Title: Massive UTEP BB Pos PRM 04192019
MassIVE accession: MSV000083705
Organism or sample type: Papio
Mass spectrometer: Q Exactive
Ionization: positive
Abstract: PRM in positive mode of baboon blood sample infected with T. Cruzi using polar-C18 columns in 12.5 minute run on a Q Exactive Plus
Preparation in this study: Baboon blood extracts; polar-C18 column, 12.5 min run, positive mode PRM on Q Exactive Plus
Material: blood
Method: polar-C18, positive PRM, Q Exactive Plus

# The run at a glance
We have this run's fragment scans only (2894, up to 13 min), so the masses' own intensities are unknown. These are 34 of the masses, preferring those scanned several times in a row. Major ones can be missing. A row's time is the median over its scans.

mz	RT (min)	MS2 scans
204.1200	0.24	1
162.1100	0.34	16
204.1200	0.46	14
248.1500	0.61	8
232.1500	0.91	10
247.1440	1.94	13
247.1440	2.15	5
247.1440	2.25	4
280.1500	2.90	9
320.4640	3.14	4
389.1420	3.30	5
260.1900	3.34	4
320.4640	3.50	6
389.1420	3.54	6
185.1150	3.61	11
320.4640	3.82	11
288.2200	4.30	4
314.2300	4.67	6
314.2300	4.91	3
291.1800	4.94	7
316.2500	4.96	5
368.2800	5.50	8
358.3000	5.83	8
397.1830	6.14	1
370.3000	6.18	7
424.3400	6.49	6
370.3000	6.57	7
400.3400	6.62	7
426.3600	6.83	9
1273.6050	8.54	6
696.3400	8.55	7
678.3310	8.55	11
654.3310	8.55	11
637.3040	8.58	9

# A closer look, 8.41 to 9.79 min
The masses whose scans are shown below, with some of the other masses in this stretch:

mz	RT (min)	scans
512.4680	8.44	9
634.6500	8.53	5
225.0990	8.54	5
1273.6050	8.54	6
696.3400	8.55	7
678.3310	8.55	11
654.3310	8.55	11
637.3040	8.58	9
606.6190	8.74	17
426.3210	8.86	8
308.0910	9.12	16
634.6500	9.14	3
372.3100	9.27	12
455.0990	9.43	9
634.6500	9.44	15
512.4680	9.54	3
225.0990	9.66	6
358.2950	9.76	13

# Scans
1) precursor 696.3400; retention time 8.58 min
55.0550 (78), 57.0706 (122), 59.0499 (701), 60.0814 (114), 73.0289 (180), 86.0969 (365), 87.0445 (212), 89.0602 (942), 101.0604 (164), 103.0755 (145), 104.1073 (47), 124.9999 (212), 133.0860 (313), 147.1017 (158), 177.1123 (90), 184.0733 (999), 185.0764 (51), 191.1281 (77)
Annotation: Small ions: 89.0602 C4H9O2+, 87.0445 C4H7O2+, 86.0969 C5H12N+, 73.0289 C3H5O2+, 60.0814 C3H10N+, 59.0499 C3H7O+, 57.0706 C4H9+, 55.0550 C4H7+. Often a marker: 89.0602 (polyethylene glycol unit); isomers are possible.

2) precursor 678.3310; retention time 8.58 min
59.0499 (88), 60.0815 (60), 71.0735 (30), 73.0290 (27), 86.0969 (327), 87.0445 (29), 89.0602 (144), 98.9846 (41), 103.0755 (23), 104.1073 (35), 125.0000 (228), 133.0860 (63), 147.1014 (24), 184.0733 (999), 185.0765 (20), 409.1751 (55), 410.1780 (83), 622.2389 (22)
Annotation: Small ions: 89.0602 C4H9O2+, 86.0969 C5H12N+, 60.0815 C3H10N+, 59.0499 C3H7O+.

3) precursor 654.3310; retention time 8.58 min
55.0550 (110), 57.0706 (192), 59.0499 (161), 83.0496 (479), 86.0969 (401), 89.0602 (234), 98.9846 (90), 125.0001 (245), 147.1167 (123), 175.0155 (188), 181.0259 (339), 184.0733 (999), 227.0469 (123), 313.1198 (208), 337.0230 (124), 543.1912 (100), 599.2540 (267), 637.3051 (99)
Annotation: Tentative composition C33H54NO8P2+. Confidence 0.71.
Fragment ions:
  55.0550 C4H7+
  57.0706 C4H9+
  59.0499 C3H7O+
  83.0496 C5H7O+
  98.9846 H4O4P+
  125.0001 C2H6O4P+
  147.1167 C11H15+
  175.0155 C6H8O4P+
  181.0259 C5H10O5P+
  184.0733 C5H15NO4P+
  227.0469 C10H12O4P+
  313.1198 C15H22O5P+
  637.3051 C33H51O8P2+

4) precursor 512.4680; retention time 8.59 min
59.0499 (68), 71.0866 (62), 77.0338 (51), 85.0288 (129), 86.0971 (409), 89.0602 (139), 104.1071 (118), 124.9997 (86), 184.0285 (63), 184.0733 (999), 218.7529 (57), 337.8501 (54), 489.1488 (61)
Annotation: Small ions: 104.1071 C5H14NO+, 89.0602 C4H9O2+, 86.0971 C5H12N+, 85.0288 C4H5O2+, 71.0866 C5H11+, 59.0499 C3H7O+.

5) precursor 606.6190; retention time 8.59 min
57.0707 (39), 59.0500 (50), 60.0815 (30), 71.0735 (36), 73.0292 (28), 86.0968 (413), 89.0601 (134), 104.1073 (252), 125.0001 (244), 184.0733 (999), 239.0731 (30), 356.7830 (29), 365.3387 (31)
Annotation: Small ions: 104.1073 C5H14NO+, 89.0601 C4H9O2+, 86.0968 C5H12N+. Often a marker: 104.1073 (choline); isomers are possible.

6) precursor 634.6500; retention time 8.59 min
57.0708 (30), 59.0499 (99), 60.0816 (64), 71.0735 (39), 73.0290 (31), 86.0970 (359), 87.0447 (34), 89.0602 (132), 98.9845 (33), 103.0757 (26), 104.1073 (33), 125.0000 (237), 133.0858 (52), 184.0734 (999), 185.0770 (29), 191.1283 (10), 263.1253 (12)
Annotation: Small ions: 89.0602 C4H9O2+, 86.0970 C5H12N+, 60.0816 C3H10N+, 59.0499 C3H7O+.

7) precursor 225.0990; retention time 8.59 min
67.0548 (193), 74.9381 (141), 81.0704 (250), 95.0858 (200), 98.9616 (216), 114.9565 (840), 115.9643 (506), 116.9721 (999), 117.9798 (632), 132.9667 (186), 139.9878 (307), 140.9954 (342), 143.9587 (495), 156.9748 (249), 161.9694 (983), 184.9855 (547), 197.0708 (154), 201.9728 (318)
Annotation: Reads as inorganic or metal-containing ion. A better scan would help confirm this. Confidence 0.78.

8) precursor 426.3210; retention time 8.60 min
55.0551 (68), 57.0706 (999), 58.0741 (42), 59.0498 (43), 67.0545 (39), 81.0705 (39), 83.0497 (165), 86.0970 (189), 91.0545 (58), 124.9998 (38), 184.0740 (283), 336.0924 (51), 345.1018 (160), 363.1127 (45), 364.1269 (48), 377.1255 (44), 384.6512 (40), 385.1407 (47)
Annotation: Tentative composition C24H44NO5+. Confidence 0.69.
Fragment ions:
  55.0551 C4H7+
  57.0706 C4H9+
  59.0498 C3H7O+
  83.0497 C5H7O+
  86.0970 C5H12N+
  91.0545 C7H7+

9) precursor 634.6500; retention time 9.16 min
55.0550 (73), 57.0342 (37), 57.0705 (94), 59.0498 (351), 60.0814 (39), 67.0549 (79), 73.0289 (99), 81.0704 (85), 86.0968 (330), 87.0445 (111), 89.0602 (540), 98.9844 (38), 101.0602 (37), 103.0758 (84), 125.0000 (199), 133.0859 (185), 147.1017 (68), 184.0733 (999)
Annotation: Small ions: 89.0602 C4H9O2+, 87.0445 C4H7O2+, 86.0968 C5H12N+, 81.0704 C6H9+, 73.0289 C3H5O2+, 67.0549 C5H7+, 59.0498 C3H7O+, 57.0705 C4H9+, 55.0550 C4H7+. Often a marker: 89.0602 (polyethylene glycol unit); isomers are possible.

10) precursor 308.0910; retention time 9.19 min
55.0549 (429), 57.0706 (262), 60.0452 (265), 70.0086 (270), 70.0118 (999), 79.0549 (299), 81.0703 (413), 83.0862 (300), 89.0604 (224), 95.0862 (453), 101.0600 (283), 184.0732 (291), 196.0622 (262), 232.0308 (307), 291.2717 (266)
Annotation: Tentative composition C18H14NO4+. A better scan would help confirm this.

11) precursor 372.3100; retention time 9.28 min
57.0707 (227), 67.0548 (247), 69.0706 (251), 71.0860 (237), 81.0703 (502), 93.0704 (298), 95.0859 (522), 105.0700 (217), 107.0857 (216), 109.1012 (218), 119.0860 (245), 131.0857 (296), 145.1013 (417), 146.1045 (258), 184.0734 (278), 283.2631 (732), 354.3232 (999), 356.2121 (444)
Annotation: Tentative composition C21H42NO4+. A better scan would help confirm this. Confidence 0.76.
Fragment ions:
  57.0707 C4H9+
  67.0548 C5H7+
  69.0706 C5H9+
  71.0860 C5H11+
  81.0703 C6H9+
  93.0704 C7H9+
  95.0859 C7H11+
  105.0700 C8H9+
  107.0857 C8H11+
  109.1012 C8H13+
  119.0860 C9H11+
  131.0857 C10H11+
  145.1013 C11H13+
  283.2631 C18H35O2+

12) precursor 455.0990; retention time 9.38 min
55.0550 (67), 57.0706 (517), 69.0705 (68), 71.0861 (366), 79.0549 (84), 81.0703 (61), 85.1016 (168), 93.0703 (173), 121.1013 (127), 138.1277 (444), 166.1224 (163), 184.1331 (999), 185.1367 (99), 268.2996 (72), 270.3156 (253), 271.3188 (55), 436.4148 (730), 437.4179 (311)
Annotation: Small ions: 121.1013 C9H13+, 93.0703 C7H9+, 85.1016 C6H13+, 81.0703 C6H9+, 79.0549 C6H7+, 71.0861 C5H11+, 69.0705 C5H9+, 57.0706 C4H9+, 55.0550 C4H7+.

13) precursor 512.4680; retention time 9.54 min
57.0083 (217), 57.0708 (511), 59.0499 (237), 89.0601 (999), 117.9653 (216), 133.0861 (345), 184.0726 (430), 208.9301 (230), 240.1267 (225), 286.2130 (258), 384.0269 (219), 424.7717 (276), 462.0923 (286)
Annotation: Small ions: 89.0601 C4H9O2+, 59.0499 C3H7O+, 57.0708 C4H9+. Often a marker: 89.0601 (polyethylene glycol unit); isomers are possible.

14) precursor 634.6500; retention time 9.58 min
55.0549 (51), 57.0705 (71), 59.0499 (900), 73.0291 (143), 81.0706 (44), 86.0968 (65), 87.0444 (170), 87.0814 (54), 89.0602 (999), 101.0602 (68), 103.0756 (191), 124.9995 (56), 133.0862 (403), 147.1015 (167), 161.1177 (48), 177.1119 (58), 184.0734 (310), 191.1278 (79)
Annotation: Small ions: 89.0602 C4H9O2+, 87.0444 C4H7O2+, 86.0968 C5H12N+, 73.0291 C3H5O2+, 59.0499 C3H7O+, 57.0705 C4H9+, 55.0549 C4H7+. Often a marker: 89.0602 (polyethylene glycol unit); isomers are possible.

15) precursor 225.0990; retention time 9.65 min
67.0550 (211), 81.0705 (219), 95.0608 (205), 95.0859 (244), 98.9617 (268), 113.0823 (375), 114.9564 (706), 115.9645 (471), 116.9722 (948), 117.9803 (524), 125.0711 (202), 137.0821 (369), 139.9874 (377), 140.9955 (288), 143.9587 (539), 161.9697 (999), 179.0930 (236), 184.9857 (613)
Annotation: Reads as inorganic or metal-containing ion. A better scan would help confirm this. Confidence 0.78.

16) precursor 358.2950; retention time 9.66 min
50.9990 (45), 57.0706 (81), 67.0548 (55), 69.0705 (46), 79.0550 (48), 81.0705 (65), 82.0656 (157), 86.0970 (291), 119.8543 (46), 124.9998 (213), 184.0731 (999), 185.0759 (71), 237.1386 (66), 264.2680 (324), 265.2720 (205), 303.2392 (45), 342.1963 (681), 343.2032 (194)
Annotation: Small ions: 86.0970 C5H12N+, 82.0656 C5H8N+, 81.0705 C6H9+, 67.0548 C5H7+, 57.0706 C4H9+.

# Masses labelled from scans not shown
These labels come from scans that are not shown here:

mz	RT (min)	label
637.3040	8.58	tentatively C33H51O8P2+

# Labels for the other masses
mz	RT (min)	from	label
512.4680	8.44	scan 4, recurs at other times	unknown (perhaps background, or a peak's tail)
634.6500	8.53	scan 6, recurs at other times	unknown (perhaps background, or a peak's tail)
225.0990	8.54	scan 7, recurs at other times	probably an inorganic or metal-containing ion (perhaps background, or a peak's tail)
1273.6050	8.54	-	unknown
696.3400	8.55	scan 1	unknown
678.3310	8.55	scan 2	unknown
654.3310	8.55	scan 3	tentatively C33H54NO8P2+
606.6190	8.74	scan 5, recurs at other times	unknown (perhaps background, or a peak's tail)
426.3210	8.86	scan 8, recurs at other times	tentatively C24H44NO5+ (perhaps background, or a peak's tail)
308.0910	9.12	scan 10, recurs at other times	tentatively C18H14NO4+ (perhaps background, or a peak's tail)
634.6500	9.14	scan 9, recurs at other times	unknown (perhaps background, or a peak's tail)
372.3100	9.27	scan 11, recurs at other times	tentatively C21H42NO4+ (perhaps background, or a peak's tail)
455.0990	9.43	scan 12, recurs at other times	unknown (perhaps background, or a peak's tail)
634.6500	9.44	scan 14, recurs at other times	unknown (perhaps background, or a peak's tail)
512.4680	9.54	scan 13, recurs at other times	unknown (perhaps background, or a peak's tail)
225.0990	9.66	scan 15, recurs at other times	probably an inorganic or metal-containing ion (perhaps background, or a peak's tail)
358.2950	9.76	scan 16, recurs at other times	unknown (perhaps background, or a peak's tail)